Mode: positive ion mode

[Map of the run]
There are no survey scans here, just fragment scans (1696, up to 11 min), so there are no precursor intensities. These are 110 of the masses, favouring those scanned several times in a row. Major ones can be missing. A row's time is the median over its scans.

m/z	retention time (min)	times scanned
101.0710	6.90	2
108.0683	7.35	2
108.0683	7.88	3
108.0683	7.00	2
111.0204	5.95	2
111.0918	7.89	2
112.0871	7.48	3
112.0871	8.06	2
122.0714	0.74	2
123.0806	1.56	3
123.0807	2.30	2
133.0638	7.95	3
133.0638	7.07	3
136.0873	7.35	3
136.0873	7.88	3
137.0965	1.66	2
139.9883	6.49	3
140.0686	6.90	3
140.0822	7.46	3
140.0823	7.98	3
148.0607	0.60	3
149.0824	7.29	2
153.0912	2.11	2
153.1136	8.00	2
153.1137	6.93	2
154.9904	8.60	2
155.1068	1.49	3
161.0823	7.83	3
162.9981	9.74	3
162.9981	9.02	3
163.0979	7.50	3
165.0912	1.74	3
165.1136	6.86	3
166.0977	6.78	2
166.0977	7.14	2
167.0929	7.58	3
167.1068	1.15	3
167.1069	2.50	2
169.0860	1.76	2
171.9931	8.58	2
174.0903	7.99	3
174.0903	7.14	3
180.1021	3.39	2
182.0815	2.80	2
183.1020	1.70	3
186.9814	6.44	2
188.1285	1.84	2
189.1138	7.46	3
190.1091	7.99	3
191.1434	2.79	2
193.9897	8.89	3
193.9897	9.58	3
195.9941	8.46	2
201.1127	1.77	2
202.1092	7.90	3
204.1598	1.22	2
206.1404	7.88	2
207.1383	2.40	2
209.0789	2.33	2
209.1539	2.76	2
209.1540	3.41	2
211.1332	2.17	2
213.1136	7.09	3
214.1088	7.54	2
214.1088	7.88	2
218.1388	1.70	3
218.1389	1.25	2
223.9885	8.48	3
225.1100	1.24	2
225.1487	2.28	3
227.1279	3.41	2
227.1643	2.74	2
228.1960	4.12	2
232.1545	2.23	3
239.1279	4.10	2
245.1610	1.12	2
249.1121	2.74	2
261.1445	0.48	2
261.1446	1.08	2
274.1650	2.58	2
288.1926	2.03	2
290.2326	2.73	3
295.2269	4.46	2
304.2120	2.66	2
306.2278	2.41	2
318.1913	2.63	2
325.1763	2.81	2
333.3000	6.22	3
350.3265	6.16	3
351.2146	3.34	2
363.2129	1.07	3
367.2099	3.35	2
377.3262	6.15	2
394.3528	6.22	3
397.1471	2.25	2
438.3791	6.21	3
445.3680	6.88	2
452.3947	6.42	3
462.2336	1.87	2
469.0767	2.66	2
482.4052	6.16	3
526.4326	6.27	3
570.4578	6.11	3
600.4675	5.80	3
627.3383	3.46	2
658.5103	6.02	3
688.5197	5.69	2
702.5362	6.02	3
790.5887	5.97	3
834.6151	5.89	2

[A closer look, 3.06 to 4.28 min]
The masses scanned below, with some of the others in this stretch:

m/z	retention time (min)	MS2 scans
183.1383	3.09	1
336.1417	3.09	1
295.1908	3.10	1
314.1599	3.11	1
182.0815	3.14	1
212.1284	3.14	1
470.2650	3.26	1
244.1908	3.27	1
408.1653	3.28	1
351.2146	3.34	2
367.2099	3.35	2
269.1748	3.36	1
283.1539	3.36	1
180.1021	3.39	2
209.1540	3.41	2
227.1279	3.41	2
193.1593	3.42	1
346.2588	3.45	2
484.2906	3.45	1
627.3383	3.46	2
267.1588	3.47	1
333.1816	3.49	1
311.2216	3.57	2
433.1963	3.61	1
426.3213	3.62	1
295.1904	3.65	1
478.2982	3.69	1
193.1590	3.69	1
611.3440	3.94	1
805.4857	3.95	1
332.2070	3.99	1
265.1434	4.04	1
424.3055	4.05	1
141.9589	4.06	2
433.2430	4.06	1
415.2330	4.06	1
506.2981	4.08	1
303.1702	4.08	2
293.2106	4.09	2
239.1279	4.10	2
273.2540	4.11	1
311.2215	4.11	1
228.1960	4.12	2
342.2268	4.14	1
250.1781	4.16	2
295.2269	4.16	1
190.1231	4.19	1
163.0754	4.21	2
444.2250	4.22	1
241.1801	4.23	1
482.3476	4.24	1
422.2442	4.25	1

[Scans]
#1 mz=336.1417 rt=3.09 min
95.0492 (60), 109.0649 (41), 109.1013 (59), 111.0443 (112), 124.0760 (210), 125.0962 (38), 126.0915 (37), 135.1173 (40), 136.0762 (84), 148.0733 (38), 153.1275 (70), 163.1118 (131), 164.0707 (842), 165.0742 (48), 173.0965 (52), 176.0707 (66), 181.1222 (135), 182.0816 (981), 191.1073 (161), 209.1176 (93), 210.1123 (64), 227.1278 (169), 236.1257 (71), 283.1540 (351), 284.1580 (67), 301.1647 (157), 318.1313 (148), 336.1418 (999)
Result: The ion is C15H23NNaO6+. This ion alone may not settle the call.
Peak assignments: m/z 95.0492 C6H7O+; m/z 109.0649 C7H9O+; m/z 109.1013 C8H13+; m/z 111.0443 C6H7O2+; m/z 124.0760 C7H10NO+; m/z 135.1173 C10H15+; m/z 136.0762 C8H10NO+; m/z 153.1275 C10H17O+ (loss of C5H6NNaO5); m/z 163.1118 C11H15O+ (loss of C4H8NNaO5); m/z 164.0707 C9H10NO2+ (loss of C6H13NaO4); m/z 173.0965 C12H13O+; m/z 176.0707 C10H10NO2+; m/z 181.1222 C11H17O2+ (loss of C4H6NNaO4); m/z 182.0816 C9H12NO3+ (loss of C6H11NaO3); m/z 191.1073 C12H15O2+ (loss of C3H8NNaO4); m/z 209.1176 C12H17O3+ (loss of C3H6NNaO3); m/z 210.1123 C11H16NO3+ (loss of C4H7NaO3); m/z 227.1278 C12H19O4+ (loss of C3H4NNaO2); m/z 236.1257 C11H19NNaO3+ (loss of C4H4O3); m/z 283.1540 C15H23O5+ (loss of NNaO); m/z 318.1313 C15H21NNaO5+ (loss of H2O); m/z 336.1418 C15H23NNaO6+ precursor

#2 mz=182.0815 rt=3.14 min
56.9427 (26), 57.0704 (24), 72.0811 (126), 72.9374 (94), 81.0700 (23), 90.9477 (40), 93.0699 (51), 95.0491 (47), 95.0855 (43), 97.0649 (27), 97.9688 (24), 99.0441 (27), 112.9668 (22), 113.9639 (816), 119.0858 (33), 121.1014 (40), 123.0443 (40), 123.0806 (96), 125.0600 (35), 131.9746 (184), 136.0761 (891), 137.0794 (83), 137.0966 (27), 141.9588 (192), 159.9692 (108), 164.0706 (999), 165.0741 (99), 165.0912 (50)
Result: C9H12NO3+; most likely C9H11NO3 as [M+H]+. No structure assigned.
Peak assignments: m/z 93.0699 C7H9+ (loss of C2H3NO3); m/z 95.0491 C6H7O+ (loss of C3H5NO2); m/z 95.0855 C7H11+ (loss of C2HNO3); m/z 123.0443 C7H7O2+ (loss of C2H5NO); m/z 123.0806 C8H11O+ (loss of CHNO2); m/z 136.0761 C8H10NO+ (loss of CH2O2); m/z 164.0706 C9H10NO2+ (loss of H2O)

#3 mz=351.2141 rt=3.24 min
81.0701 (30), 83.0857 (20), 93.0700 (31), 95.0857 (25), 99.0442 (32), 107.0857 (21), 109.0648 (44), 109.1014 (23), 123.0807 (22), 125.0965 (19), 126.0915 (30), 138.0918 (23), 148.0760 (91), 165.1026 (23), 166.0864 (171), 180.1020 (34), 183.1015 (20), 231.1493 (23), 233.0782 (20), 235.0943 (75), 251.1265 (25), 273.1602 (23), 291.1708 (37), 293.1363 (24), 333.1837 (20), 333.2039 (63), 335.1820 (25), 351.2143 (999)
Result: C18H32NaO5+; most likely C18H32O5 as [M+Na]+. No structure assigned.

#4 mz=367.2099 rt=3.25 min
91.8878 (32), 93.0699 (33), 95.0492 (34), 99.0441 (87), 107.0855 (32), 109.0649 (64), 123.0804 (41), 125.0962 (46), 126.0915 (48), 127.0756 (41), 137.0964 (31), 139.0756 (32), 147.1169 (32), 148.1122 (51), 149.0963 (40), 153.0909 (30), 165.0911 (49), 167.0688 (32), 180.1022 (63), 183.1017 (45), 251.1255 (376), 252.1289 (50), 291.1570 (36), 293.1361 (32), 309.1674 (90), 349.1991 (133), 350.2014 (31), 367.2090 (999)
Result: Probably not a sample metabolite as such: magnesium adduct ion, MgC16H36O5Cl+.

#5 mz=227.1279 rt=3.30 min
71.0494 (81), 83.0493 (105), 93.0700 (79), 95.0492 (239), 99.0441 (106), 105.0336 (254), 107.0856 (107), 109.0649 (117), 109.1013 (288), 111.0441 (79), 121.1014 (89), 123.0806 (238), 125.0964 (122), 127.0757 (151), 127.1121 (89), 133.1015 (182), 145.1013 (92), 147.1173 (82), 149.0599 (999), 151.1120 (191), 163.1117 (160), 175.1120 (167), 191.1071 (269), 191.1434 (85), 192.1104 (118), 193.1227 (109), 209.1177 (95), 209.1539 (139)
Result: The ion is C12H19O4+. May be an in-source fragment.
Peak assignments: m/z 71.0494 C4H7O+ (loss of C8H12O3); m/z 83.0493 C5H7O+ (loss of C7H12O3); m/z 93.0700 C7H9+ (loss of C5H10O4); m/z 95.0492 C6H7O+ (loss of C6H12O3); m/z 99.0441 C5H7O2+ (loss of C7H12O2); m/z 105.0336 C7H5O+; m/z 107.0856 C8H11+ (loss of C4H8O4); m/z 109.0649 C7H9O+ (loss of C5H10O3); m/z 109.1013 C8H13+ (loss of C4H6O4); m/z 111.0441 C6H7O2+ (loss of C6H12O2); m/z 121.1014 C9H13+ (loss of C3H6O4); m/z 123.0806 C8H11O+ (loss of C4H8O3); m/z 125.0964 C8H13O+ (loss of C4H6O3); m/z 127.0757 C7H11O2+ (loss of C5H8O2); m/z 127.1121 C8H15O+ (loss of C4H4O3); m/z 133.1015 C10H13+ (loss of C2H6O4); m/z 145.1013 C11H13+; m/z 147.1173 C11H15+ (loss of CH4O4); m/z 149.0599 C9H9O2+; m/z 151.1120 C10H15O+ (loss of C2H4O3); m/z 163.1117 C11H15O+ (loss of CH2O2 + H2O); m/z 191.1071 C12H15O2+ (loss of 2 H2O); m/z 209.1177 C12H17O3+ (loss of H2O)

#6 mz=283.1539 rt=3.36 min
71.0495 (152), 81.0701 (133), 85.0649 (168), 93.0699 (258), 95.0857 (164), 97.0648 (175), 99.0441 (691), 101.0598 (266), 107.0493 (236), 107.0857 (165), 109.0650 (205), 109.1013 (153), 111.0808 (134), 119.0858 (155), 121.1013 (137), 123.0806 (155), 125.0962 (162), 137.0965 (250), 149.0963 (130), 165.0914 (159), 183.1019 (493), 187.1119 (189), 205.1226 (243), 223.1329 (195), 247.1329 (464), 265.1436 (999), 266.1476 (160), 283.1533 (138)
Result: The ion is C15H23O5+.
Peak assignments: m/z 71.0495 C4H7O+; m/z 81.0701 C6H9+; m/z 85.0649 C5H9O+ (loss of C10H14O4); m/z 93.0699 C7H9+ (loss of C8H14O5); m/z 95.0857 C7H11+ (loss of C8H12O5); m/z 97.0648 C6H9O+ (loss of C9H14O4); m/z 99.0441 C5H7O2+ (loss of C10H16O3); m/z 101.0598 C5H9O2+ (loss of C10H14O3); m/z 107.0493 C7H7O+ (loss of C8H16O4); m/z 107.0857 C8H11+ (loss of C7H12O5); m/z 109.0650 C7H9O+ (loss of C8H14O4); m/z 109.1013 C8H13+ (loss of C7H10O5); m/z 111.0808 C7H11O+ (loss of C8H12O4); m/z 119.0858 C9H11+ (loss of C6H12O5); m/z 121.1013 C9H13+ (loss of C6H10O5); m/z 123.0806 C8H11O+ (loss of C7H12O4); m/z 125.0962 C8H13O+ (loss of C7H10O4); m/z 137.0965 C9H13O+ (loss of C6H10O4); m/z 149.0963 C10H13O+ (loss of C5H10O4); m/z 165.0914 C10H13O2+ (loss of C5H10O3); m/z 183.1019 C10H15O3+ (loss of C5H8O2); m/z 187.1119 C13H15O+; m/z 205.1226 C13H17O2+ (loss of C2H6O3); m/z 223.1329 C13H19O3+ (loss of C2H4O2); m/z 247.1329 C15H19O3+ (loss of 2 H2O); m/z 265.1436 C15H21O4+ (loss of H2O); m/z 283.1533 C15H23O5+ precursor

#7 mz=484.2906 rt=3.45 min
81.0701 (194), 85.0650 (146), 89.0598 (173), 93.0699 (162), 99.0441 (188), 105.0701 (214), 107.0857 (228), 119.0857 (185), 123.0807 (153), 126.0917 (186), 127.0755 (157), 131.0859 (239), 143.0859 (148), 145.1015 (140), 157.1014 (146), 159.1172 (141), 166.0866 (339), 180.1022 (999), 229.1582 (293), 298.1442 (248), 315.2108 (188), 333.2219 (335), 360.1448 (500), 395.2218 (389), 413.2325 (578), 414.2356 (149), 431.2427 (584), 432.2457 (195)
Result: Tentative composition C25H42NO8+.
Peak assignments: m/z 81.0701 C6H9+; m/z 85.0650 C5H9O+; m/z 89.0598 C4H9O2+; m/z 93.0699 C7H9+; m/z 99.0441 C5H7O2+; m/z 105.0701 C8H9+; m/z 107.0857 C8H11+; m/z 119.0857 C9H11+; m/z 123.0807 C8H11O+; m/z 127.0755 C7H11O2+; m/z 131.0859 C10H11+; m/z 143.0859 C11H11+; m/z 145.1015 C11H13+; m/z 157.1014 C12H13+; m/z 159.1172 C12H15+; m/z 166.0866 C9H12NO2+; m/z 180.1022 C10H14NO2+; m/z 229.1582 C16H21O+; m/z 333.2219 C24H29O+; m/z 395.2218 C25H31O4+; m/z 413.2325 C25H33O5+; m/z 431.2427 C25H35O6+ (loss of 2 H2O + NH3)

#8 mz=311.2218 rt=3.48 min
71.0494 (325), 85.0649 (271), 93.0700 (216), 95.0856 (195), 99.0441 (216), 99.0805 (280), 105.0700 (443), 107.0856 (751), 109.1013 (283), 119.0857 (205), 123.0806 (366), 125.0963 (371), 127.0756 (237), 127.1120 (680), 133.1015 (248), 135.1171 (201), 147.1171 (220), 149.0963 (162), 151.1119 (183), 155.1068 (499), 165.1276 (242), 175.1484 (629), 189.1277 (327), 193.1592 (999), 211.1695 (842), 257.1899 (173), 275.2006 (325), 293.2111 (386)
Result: The ion is C18H31O4+.
Peak assignments: m/z 71.0494 C4H7O+; m/z 85.0649 C5H9O+; m/z 93.0700 C7H9+; m/z 95.0856 C7H11+; m/z 99.0441 C5H7O2+; m/z 99.0805 C6H11O+; m/z 105.0700 C8H9+; m/z 107.0856 C8H11+; m/z 109.1013 C8H13+; m/z 119.0857 C9H11+ (loss of C9H20O4); m/z 123.0806 C8H11O+ (loss of C10H20O3); m/z 125.0963 C8H13O+ (loss of C10H18O3); m/z 127.0756 C7H11O2+ (loss of C11H20O2); m/z 127.1120 C8H15O+ (loss of C10H16O3); m/z 133.1015 C10H13+ (loss of C8H18O4); m/z 135.1171 C10H15+ (loss of C8H16O4); m/z 147.1171 C11H15+ (loss of C7H16O4); m/z 149.0963 C10H13O+ (loss of C8H18O3); m/z 151.1119 C10H15O+ (loss of C8H16O3); m/z 155.1068 C9H15O2+ (loss of C9H16O2); m/z 165.1276 C11H17O+ (loss of C7H14O3); m/z 175.1484 C13H19+ (loss of C5H12O4); m/z 193.1592 C13H21O+ (loss of C5H10O3); m/z 211.1695 C13H23O2+ (loss of C5H8O2); m/z 257.1899 C18H25O+ (loss of 3 H2O); m/z 275.2006 C18H27O2+ (loss of 2 H2O); m/z 293.2111 C18H29O3+ (loss of H2O)

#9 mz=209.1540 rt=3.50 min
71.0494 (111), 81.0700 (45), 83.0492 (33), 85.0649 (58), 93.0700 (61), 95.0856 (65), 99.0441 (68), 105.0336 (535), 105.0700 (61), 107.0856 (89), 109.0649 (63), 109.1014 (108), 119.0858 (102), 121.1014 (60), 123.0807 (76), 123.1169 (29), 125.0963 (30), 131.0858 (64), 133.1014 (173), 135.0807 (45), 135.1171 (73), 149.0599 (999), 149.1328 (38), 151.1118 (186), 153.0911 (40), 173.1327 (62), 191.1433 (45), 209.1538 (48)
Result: C13H21O2+; most likely C13H20O2 as [M+H]+. No structure assigned.
Possible structures for C13H20O2 [M+H]+ (probability): CC(=O)C=CC12OC1(C)CCCC2(C)C 13%; CC1=CC(=O)CC(C)(C)C1C=CC(C)O 6%; something else 81%
Peak assignments: m/z 71.0494 C4H7O+ (loss of C9H14O); m/z 81.0700 C6H9+ (loss of C7H12O2); m/z 85.0649 C5H9O+ (loss of C8H12O); m/z 93.0700 C7H9+ (loss of C6H12O2); m/z 95.0856 C7H11+ (loss of C6H10O2); m/z 99.0441 C5H7O2+ (loss of C8H14); m/z 105.0336 C7H5O+; m/z 105.0700 C8H9+ (loss of C5H12O2); m/z 107.0856 C8H11+ (loss of C5H10O2); m/z 109.0649 C7H9O+ (loss of C6H12O); m/z 109.1014 C8H13+ (loss of C5H8O2); m/z 119.0858 C9H11+ (loss of C4H10O2); m/z 121.1014 C9H13+ (loss of C4H8O2); m/z 123.0807 C8H11O+ (loss of C5H10O); m/z 131.0858 C10H11+; m/z 133.1014 C10H13+ (loss of C3H8O2); m/z 135.0807 C9H11O+ (loss of C4H10O); m/z 135.1171 C10H15+ (loss of C3H6O2); m/z 151.1118 C10H15O+ (loss of C3H6O); m/z 153.0911 C9H13O2+ (loss of C4H8); m/z 173.1327 C13H17+ (loss of 2 H2O); m/z 191.1433 C13H19O+ (loss of H2O); m/z 209.1538 C13H21O2+ precursor

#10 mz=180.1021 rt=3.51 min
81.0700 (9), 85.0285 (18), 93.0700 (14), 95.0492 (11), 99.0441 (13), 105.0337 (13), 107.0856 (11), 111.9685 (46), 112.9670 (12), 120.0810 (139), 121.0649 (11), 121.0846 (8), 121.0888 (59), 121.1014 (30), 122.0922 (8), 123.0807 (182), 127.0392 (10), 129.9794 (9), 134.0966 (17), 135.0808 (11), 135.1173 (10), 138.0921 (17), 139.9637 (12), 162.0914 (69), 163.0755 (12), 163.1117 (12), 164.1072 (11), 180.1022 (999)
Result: The ion is C10H14NO2+.
Peak assignments: m/z 81.0700 C6H9+ (loss of C4H5NO2); m/z 85.0285 C4H5O2+ (loss of C6H9N); m/z 93.0700 C7H9+ (loss of C3H5NO2); m/z 95.0492 C6H7O+ (loss of C4H7NO); m/z 99.0441 C5H7O2+ (loss of C5H7N); m/z 105.0337 C7H5O+ (loss of C3H9NO); m/z 107.0856 C8H11+ (loss of C2H3NO2); m/z 120.0810 C8H10N+ (loss of C2H4O2); m/z 121.0649 C8H9O+ (loss of C2H5NO); m/z 121.0888 C8H11N+•; m/z 121.1014 C9H13+ (loss of CHNO2); m/z 123.0807 C8H11O+ (loss of C2H3NO); m/z 134.0966 C9H12N+ (loss of CH2O2); m/z 135.0808 C9H11O+ (loss of CH3NO); m/z 138.0921 C8H12NO+ (loss of C2H2O); m/z 162.0914 C10H12NO+ (loss of H2O); m/z 163.0755 C10H11O2+ (loss of NH3); m/z 180.1022 C10H14NO2+ precursor

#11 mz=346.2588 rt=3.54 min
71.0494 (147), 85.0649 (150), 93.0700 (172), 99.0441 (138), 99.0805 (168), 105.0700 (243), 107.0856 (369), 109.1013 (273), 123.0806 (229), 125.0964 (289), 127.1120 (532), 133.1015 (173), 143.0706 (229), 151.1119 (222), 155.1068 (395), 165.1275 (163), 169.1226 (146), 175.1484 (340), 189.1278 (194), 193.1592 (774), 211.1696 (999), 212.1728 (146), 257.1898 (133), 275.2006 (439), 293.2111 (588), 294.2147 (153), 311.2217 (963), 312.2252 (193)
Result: C18H36NO5+; most likely C18H32O5 as [M+NH4]+. No structure assigned.
Peak assignments: m/z 71.0494 C4H7O+; m/z 85.0649 C5H9O+; m/z 93.0700 C7H9+; m/z 99.0441 C5H7O2+; m/z 99.0805 C6H11O+; m/z 105.0700 C8H9+; m/z 107.0856 C8H11+; m/z 109.1013 C8H13+; m/z 123.0806 C8H11O+; m/z 125.0964 C8H13O+; m/z 127.1120 C8H15O+; m/z 133.1015 C10H13+; m/z 143.0706 C7H11O3+; m/z 151.1119 C10H15O+; m/z 155.1068 C9H15O2+ (loss of C9H21NO3); m/z 165.1275 C11H17O+; m/z 169.1226 C10H17O2+ (loss of C8H19NO3); m/z 175.1484 C13H19+; m/z 189.1278 C13H17O+; m/z 211.1696 C13H23O2+ (loss of C5H13NO3); m/z 257.1898 C18H25O+; m/z 275.2006 C18H27O2+; m/z 293.2111 C18H29O3+ (loss of 2 H2O + NH3); m/z 311.2217 C18H31O4+ (loss of H2O + NH3)

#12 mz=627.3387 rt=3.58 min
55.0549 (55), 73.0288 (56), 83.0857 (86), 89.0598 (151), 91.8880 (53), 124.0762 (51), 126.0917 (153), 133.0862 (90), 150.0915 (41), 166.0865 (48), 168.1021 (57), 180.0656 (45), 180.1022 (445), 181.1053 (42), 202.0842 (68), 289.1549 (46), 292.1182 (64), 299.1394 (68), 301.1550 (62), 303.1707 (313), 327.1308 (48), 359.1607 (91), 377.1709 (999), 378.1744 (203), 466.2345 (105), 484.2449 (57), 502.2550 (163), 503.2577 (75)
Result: C33H47N4O8+; most likely C33H46N4O8 as [M+H]+. No structure assigned. Likely class: Tetrapyrroles and derivatives.
Peak assignments: m/z 55.0549 C4H7+; m/z 73.0288 C3H5O2+; m/z 83.0857 C6H11+; m/z 124.0762 C7H10NO+; m/z 126.0917 C7H12NO+; m/z 150.0915 C9H12NO+; m/z 166.0865 C9H12NO2+; m/z 168.1021 C9H14NO2+; m/z 180.0656 C9H10NO3+; m/z 180.1022 C10H14NO2+; m/z 289.1549 C16H21N2O3+; m/z 292.1182 C15H18NO5+; m/z 299.1394 C17H19N2O3+; m/z 301.1550 C17H21N2O3+; m/z 303.1707 C17H23N2O3+; m/z 327.1308 C13H19N4O6+; m/z 359.1607 C19H23N2O5+; m/z 377.1709 C19H25N2O6+; m/z 466.2345 C26H32N3O5+ (loss of C7H15NO3); m/z 484.2449 C26H34N3O6+ (loss of C7H13NO2); m/z 502.2550 C26H36N3O7+ (loss of C7H11NO)

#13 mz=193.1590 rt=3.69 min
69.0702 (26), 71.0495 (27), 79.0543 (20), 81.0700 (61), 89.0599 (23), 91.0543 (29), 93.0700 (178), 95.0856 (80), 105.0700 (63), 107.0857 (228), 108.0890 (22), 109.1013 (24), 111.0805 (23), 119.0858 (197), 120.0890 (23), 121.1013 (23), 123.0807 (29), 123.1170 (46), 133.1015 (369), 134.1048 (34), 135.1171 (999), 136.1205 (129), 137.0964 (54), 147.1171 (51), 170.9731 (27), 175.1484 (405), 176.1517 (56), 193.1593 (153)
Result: The ion is C13H21O+.
Peak assignments: m/z 81.0700 C6H9+ (loss of C7H12O); m/z 93.0700 C7H9+ (loss of C6H12O); m/z 95.0856 C7H11+ (loss of C6H10O); m/z 105.0700 C8H9+ (loss of C5H12O); m/z 107.0857 C8H11+ (loss of C5H10O); m/z 119.0858 C9H11+ (loss of C4H10O); m/z 123.1170 C9H15+ (loss of C4H6O); m/z 133.1015 C10H13+ (loss of C3H8O); m/z 135.1171 C10H15+ (loss of C3H6O); m/z 137.0964 C9H13O+ (loss of C4H8); m/z 147.1171 C11H15+ (loss of C2H6O); m/z 175.1484 C13H19+ (loss of H2O); m/z 193.1593 C13H21O+ precursor

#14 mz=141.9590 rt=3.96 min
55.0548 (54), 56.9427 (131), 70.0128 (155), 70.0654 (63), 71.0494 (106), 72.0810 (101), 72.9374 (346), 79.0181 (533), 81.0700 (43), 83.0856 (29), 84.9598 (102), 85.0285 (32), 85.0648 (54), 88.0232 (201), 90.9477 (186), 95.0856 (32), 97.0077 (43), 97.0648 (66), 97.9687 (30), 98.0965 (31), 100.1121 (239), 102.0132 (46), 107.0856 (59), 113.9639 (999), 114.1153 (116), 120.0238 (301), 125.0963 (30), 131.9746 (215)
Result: Probably not a sample metabolite as such: iron adduct ion, FeC3H4NO2+.

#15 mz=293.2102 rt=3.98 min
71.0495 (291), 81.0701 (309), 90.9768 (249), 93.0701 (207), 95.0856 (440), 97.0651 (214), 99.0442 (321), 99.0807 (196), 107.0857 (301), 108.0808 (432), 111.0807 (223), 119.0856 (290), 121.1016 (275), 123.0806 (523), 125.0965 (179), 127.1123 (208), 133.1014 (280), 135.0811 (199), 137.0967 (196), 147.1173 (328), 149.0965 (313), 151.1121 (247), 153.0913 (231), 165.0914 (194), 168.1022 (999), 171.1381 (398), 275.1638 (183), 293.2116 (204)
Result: The ion is C18H29O3+. A better scan would help confirm this.
Peak assignments: m/z 71.0495 C4H7O+; m/z 81.0701 C6H9+; m/z 93.0701 C7H9+; m/z 95.0856 C7H11+ (loss of C11H18O3); m/z 97.0651 C6H9O+ (loss of C12H20O2); m/z 99.0442 C5H7O2+ (loss of C13H22O); m/z 99.0807 C6H11O+ (loss of C12H18O2); m/z 107.0857 C8H11+ (loss of C10H18O3); m/z 111.0807 C7H11O+ (loss of C11H18O2); m/z 119.0856 C9H11+ (loss of C9H18O3); m/z 121.1016 C9H13+ (loss of C9H16O3); m/z 123.0806 C8H11O+ (loss of C10H18O2); m/z 125.0965 C8H13O+ (loss of C10H16O2); m/z 127.1123 C8H15O+ (loss of C10H14O2); m/z 133.1014 C10H13+ (loss of C8H16O3); m/z 135.0811 C9H11O+ (loss of C9H18O2); m/z 137.0967 C9H13O+ (loss of C9H16O2); m/z 147.1173 C11H15+ (loss of C7H14O3); m/z 149.0965 C10H13O+ (loss of C8H16O2); m/z 151.1121 C10H15O+ (loss of C8H14O2); m/z 153.0913 C9H13O2+ (loss of C9H16O); m/z 165.0914 C10H13O2+ (loss of C8H16O); m/z 171.1381 C10H19O2+ (loss of C8H10O); m/z 293.2116 C18H29O3+ precursor

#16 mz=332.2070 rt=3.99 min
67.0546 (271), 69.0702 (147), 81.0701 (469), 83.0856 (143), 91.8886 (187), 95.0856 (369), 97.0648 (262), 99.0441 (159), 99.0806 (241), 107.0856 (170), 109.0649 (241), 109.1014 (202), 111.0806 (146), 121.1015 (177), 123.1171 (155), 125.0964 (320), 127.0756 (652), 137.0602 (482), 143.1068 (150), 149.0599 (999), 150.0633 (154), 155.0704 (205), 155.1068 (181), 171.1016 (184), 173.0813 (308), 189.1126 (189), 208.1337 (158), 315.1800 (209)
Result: C16H30NO6+; most likely C16H26O6 as [M+NH4]+. No structure assigned.
Peak assignments: m/z 67.0546 C5H7+; m/z 69.0702 C5H9+; m/z 81.0701 C6H9+; m/z 83.0856 C6H11+; m/z 95.0856 C7H11+; m/z 97.0648 C6H9O+; m/z 99.0441 C5H7O2+; m/z 99.0806 C6H11O+; m/z 107.0856 C8H11+; m/z 109.0649 C7H9O+; m/z 109.1014 C8H13+; m/z 111.0806 C7H11O+; m/z 121.1015 C9H13+; m/z 123.1171 C9H15+; m/z 125.0964 C8H13O+; m/z 127.0756 C7H11O2+; m/z 137.0602 C8H9O2+; m/z 143.1068 C8H15O2+ (loss of C8H15NO4); m/z 149.0599 C9H9O2+; m/z 155.0704 C8H11O3+ (loss of C8H19NO3); m/z 155.1068 C9H15O2+ (loss of C7H15NO4); m/z 171.1016 C9H15O3+ (loss of C7H15NO3); m/z 173.0813 C8H13O4+ (loss of C8H17NO2); m/z 189.1126 C9H17O4+ (loss of C7H13NO2); m/z 315.1800 C16H27O6+ (loss of NH3)

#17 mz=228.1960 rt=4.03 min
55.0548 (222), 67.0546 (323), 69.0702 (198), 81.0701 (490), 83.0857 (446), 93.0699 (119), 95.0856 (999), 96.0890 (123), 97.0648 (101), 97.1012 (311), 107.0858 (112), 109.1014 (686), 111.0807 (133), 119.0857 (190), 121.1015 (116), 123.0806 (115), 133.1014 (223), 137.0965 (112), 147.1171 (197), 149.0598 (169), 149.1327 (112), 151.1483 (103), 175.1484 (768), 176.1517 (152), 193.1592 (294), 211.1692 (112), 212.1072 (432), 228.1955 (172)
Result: The ion is C13H26NO2+. Likely class: Fatty Acyls.
Peak assignments: m/z 55.0548 C4H7+ (loss of C9H19NO2); m/z 67.0546 C5H7+ (loss of C8H19NO2); m/z 69.0702 C5H9+ (loss of C8H17NO2); m/z 81.0701 C6H9+ (loss of C7H17NO2); m/z 83.0857 C6H11+ (loss of C7H15NO2); m/z 93.0699 C7H9+; m/z 95.0856 C7H11+ (loss of C6H15NO2); m/z 97.0648 C6H9O+ (loss of C7H17NO); m/z 97.1012 C7H13+ (loss of C6H13NO2); m/z 107.0858 C8H11+; m/z 109.1014 C8H13+ (loss of C5H13NO2); m/z 111.0807 C7H11O+ (loss of C6H15NO); m/z 119.0857 C9H11+; m/z 121.1015 C9H13+; m/z 123.0806 C8H11O+; m/z 133.1014 C10H13+; m/z 147.1171 C11H15+; m/z 149.1327 C11H17+; m/z 151.1483 C11H19+ (loss of C2H7NO2); m/z 175.1484 C13H19+ (loss of 2 H2O + NH3); m/z 193.1592 C13H21O+ (loss of H2O + NH3); m/z 211.1692 C13H23O2+ (loss of NH3); m/z 228.1955 C13H26NO2+ precursor

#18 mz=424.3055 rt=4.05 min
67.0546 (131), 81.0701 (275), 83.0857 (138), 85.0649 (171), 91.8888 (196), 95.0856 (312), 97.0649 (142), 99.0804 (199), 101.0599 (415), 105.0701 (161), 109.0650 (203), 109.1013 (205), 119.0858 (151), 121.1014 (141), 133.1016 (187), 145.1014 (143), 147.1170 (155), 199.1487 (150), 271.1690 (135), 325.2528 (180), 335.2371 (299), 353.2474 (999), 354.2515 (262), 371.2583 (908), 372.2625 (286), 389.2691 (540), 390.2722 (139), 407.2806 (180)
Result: C24H42NO5+; most likely C24H38O5 as [M+NH4]+. No structure assigned.
Possible structures for C24H38O5 [M+NH4]+ (probability): CC(CCC(=O)O)C1CCC2C(CC=O)C(C3(C)CCC(O)CC3=O)CCC12C 7%; CC(CCC(=O)O)C1CCC2C3C(=O)C(O)C4CC(O)CCC4(C)C3CCC12C 6%; 3-alpha-7-beta-12-keto, CC(CCC(=O)O)C1CCC2C3C(O)CC4CC(O)CCC4(C)C3CC(=O)C12C 4%; 3alpha,9alpha-Dihydroxy-11-oxo-5beta-cholan-24-oic Acid, CC(CCC(=O)O)C1CCC2C3CCC4CC(O)CCC4(C)C3(O)C(=O)CC12C 3%; something else 80%
Peak assignments: m/z 67.0546 C5H7+; m/z 81.0701 C6H9+; m/z 83.0857 C6H11+; m/z 85.0649 C5H9O+; m/z 95.0856 C7H11+; m/z 97.0649 C6H9O+; m/z 99.0804 C6H11O+; m/z 101.0599 C5H9O2+; m/z 105.0701 C8H9+; m/z 109.0650 C7H9O+; m/z 109.1013 C8H13+; m/z 119.0858 C9H11+; m/z 121.1014 C9H13+; m/z 133.1016 C10H13+; m/z 145.1014 C11H13+; m/z 147.1170 C11H15+; m/z 199.1487 C15H19+; m/z 325.2528 C23H33O+; m/z 335.2371 C24H31O+; m/z 353.2474 C24H33O2+; m/z 371.2583 C24H35O3+ (loss of 2 H2O + NH3); m/z 389.2691 C24H37O4+ (loss of H2O + NH3); m/z 407.2806 C24H39O5+ (loss of NH3)

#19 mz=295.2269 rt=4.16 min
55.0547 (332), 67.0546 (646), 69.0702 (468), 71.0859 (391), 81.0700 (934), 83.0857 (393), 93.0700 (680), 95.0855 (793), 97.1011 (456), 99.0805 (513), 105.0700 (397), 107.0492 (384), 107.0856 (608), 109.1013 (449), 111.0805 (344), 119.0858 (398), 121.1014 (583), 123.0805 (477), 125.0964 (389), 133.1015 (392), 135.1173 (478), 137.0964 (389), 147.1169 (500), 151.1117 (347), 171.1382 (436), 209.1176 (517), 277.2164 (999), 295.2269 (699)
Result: The ion is C18H31O3+.
Peak assignments: m/z 55.0547 C4H7+; m/z 67.0546 C5H7+; m/z 69.0702 C5H9+; m/z 71.0859 C5H11+; m/z 81.0700 C6H9+; m/z 83.0857 C6H11+; m/z 93.0700 C7H9+; m/z 95.0855 C7H11+; m/z 97.1011 C7H13+ (loss of C11H18O3); m/z 99.0805 C6H11O+ (loss of C12H20O2); m/z 105.0700 C8H9+ (loss of C10H22O3); m/z 107.0492 C7H7O+ (loss of C11H24O2); m/z 107.0856 C8H11+ (loss of C10H20O3); m/z 109.1013 C8H13+ (loss of C10H18O3); m/z 111.0805 C7H11O+ (loss of C11H20O2); m/z 119.0858 C9H11+ (loss of C9H20O3); m/z 121.1014 C9H13+ (loss of C9H18O3); m/z 123.0805 C8H11O+ (loss of C10H20O2); m/z 125.0964 C8H13O+ (loss of C10H18O2); m/z 133.1015 C10H13+ (loss of C8H18O3); m/z 135.1173 C10H15+ (loss of C8H16O3); m/z 137.0964 C9H13O+ (loss of C9H18O2); m/z 147.1169 C11H15+ (loss of C7H16O3); m/z 151.1117 C10H15O+ (loss of C8H16O2); m/z 171.1382 C10H19O2+ (loss of C8H12O); m/z 209.1176 C12H17O3+ (loss of C6H14); m/z 277.2164 C18H29O2+ (loss of H2O); m/z 295.2269 C18H31O3+ precursor

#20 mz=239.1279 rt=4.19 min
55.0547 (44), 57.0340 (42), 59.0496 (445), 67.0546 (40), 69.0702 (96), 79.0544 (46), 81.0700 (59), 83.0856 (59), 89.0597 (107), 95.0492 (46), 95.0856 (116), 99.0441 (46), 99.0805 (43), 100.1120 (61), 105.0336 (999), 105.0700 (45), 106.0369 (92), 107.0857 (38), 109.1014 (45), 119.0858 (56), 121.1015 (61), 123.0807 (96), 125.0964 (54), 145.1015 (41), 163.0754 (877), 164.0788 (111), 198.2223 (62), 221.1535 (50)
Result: C13H19O4+; most likely C13H18O4 as [M+H]+. No structure assigned. Likely class: Benzene and substituted derivatives.
Possible structures for C13H18O4 [M+H]+ (probability): 1-(2-hydroxypropoxy)propan-2-yl benzoate, CC(O)COCC(C)OC(=O)c1ccccc1 10%; something else 90%
Peak assignments: m/z 55.0547 C4H7+ (loss of C9H12O4); m/z 57.0340 C3H5O+ (loss of C10H14O3); m/z 59.0496 C3H7O+ (loss of C10H12O3); m/z 67.0546 C5H7+ (loss of C8H12O4); m/z 69.0702 C5H9+ (loss of C8H10O4); m/z 79.0544 C6H7+ (loss of C7H12O4); m/z 81.0700 C6H9+ (loss of C7H10O4); m/z 83.0856 C6H11+ (loss of C7H8O4); m/z 89.0597 C4H9O2+ (loss of C9H10O2); m/z 95.0492 C6H7O+ (loss of C7H12O3); m/z 95.0856 C7H11+ (loss of C6H8O4); m/z 99.0441 C5H7O2+ (loss of C8H12O2); m/z 99.0805 C6H11O+ (loss of C7H8O3); m/z 105.0336 C7H5O+ (loss of C6H14O3); m/z 105.0700 C8H9+ (loss of C5H10O4); m/z 109.1014 C8H13+ (loss of C5H6O4); m/z 119.0858 C9H11+ (loss of C4H8O4); m/z 121.1015 C9H13+ (loss of C4H6O4); m/z 123.0807 C8H11O+ (loss of C5H8O3); m/z 125.0964 C8H13O+ (loss of C5H6O3); m/z 145.1015 C11H13+ (loss of C2H6O4); m/z 163.0754 C10H11O2+ (loss of C3H8O2)

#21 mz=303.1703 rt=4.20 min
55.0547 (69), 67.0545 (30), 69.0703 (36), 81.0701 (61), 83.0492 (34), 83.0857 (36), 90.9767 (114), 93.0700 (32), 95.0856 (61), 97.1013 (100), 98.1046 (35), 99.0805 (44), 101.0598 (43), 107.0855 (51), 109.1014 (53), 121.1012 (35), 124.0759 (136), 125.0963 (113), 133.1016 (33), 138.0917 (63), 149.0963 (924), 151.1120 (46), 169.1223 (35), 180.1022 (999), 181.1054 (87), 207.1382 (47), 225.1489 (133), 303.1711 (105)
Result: Tentative composition C17H23N2O3+.
Peak assignments: m/z 55.0547 C4H7+; m/z 81.0701 C6H9+; m/z 95.0856 C7H11+; m/z 97.1013 C7H13+; m/z 99.0805 C6H11O+; m/z 101.0598 C5H9O2+; m/z 107.0855 C8H11+ (loss of C9H12N2O3); m/z 109.1014 C8H13+ (loss of C9H10N2O3); m/z 124.0759 C7H10NO+ (loss of C10H13NO2); m/z 125.0963 C8H13O+ (loss of C9H10N2O2); m/z 138.0917 C8H12NO+ (loss of C9H11NO2); m/z 149.0963 C10H13O+ (loss of C7H10N2O2); m/z 151.1120 C10H15O+ (loss of C7H8N2O2); m/z 180.1022 C10H14NO2+ (loss of C7H9NO); m/z 207.1382 C13H19O2+ (loss of C4H4N2O); m/z 225.1489 C13H21O3+ (loss of C4H2N2); m/z 303.1711 C17H23N2O3+ precursor

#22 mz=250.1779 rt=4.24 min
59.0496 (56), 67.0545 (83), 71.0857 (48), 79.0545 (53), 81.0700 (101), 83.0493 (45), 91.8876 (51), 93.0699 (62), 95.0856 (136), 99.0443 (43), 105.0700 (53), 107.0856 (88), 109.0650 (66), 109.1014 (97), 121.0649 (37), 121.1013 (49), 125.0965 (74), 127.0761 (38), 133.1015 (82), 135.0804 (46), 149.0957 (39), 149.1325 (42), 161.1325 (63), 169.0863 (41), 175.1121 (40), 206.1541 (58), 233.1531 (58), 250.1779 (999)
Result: Tentatively 13-aminotridec-8-enoic acid, NCCCCC=CCCCCCCC(=O)O or a related isomer (C13H25NO2, [M+Na]+). Likely class: Fatty Acyls. This ion alone may not settle the call.
Peak assignments: m/z 59.0496 C3H7O+ (loss of C10H18NNaO); m/z 67.0545 C5H7+ (loss of C8H18NNaO2); m/z 71.0857 C5H11+ (loss of C8H14NNaO2); m/z 79.0545 C6H7+; m/z 81.0700 C6H9+ (loss of C7H16NNaO2); m/z 83.0493 C5H7O+ (loss of C8H18NNaO); m/z 93.0699 C7H9+; m/z 95.0856 C7H11+ (loss of C6H14NNaO2); m/z 99.0443 C5H7O2+ (loss of C8H18NNa); m/z 105.0700 C8H9+; m/z 107.0856 C8H11+; m/z 109.0650 C7H9O+; m/z 109.1014 C8H13+ (loss of C5H12NNaO2); m/z 121.0649 C8H9O+; m/z 121.1013 C9H13+; m/z 125.0965 C8H13O+ (loss of C5H12NNaO); m/z 127.0761 C7H11O2+ (loss of C6H14NNa); m/z 133.1015 C10H13+; m/z 135.0804 C9H11O+; m/z 149.0957 C10H13O+; m/z 149.1325 C11H17+; m/z 161.1325 C12H17+; m/z 250.1779 C13H25NNaO2+ precursor

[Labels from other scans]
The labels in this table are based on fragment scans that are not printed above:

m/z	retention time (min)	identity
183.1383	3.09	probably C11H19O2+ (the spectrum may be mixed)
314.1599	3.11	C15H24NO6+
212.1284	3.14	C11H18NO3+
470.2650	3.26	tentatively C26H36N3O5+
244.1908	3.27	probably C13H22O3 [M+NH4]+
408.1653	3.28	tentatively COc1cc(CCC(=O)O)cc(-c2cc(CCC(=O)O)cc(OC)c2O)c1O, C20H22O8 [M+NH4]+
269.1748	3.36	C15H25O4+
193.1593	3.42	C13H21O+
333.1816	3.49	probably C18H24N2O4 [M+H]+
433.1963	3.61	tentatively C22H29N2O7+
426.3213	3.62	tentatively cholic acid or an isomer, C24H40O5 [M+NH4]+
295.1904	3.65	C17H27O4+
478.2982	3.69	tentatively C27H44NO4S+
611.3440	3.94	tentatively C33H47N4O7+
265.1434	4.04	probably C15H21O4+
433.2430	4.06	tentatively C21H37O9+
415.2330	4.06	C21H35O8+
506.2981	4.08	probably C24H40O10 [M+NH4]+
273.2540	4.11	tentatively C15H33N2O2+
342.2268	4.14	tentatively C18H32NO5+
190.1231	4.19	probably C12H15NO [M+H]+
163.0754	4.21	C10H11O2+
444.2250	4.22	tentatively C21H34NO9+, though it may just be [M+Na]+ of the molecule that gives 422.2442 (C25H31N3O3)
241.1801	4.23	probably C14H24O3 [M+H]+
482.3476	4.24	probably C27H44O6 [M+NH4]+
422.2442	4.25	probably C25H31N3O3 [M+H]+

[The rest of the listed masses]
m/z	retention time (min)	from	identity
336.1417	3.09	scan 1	probably C15H23NNaO6+
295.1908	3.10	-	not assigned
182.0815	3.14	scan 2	probably C9H11NO3 [M+H]+
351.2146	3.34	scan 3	probably C18H32O5 [M+Na]+
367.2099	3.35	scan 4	probably a magnesium adduct ion
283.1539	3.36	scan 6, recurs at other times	C15H23O5+ (perhaps background, or a peak's tail)
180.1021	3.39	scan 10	C10H14NO2+
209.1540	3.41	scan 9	probably C13H20O2 [M+H]+
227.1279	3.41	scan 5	C12H19O4+
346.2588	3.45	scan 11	probably C18H32O5 [M+NH4]+
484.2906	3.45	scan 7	tentatively C25H42NO8+
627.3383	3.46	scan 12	probably C33H46N4O8 [M+H]+
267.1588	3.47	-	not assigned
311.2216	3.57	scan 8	C18H31O4+
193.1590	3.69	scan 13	C13H21O+
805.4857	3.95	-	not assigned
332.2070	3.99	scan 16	probably C16H26O6 [M+NH4]+
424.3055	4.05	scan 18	probably C24H38O5 [M+NH4]+
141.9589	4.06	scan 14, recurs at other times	probably an iron adduct ion (perhaps background, or a peak's tail)
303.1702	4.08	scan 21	tentatively C17H23N2O3+
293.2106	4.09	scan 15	probably C18H29O3+
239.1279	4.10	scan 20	probably C13H18O4 [M+H]+
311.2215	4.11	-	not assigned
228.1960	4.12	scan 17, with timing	probably [M+H]+ of the molecule that gives 250.1781 (tentatively 13-aminotridec-8-enoic acid or an isomer)
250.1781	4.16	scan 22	tentatively 13-aminotridec-8-enoic acid or an isomer, C13H25NO2 [M+Na]+
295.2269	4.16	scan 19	C18H31O3+

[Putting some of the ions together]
- At 4.16 min, 2 masses probably come from one molecule, tentatively 13-aminotridec-8-enoic acid or an isomer (C13H25NO2): 250.1781 [M+Na]+ and 228.1960 [M+H]+.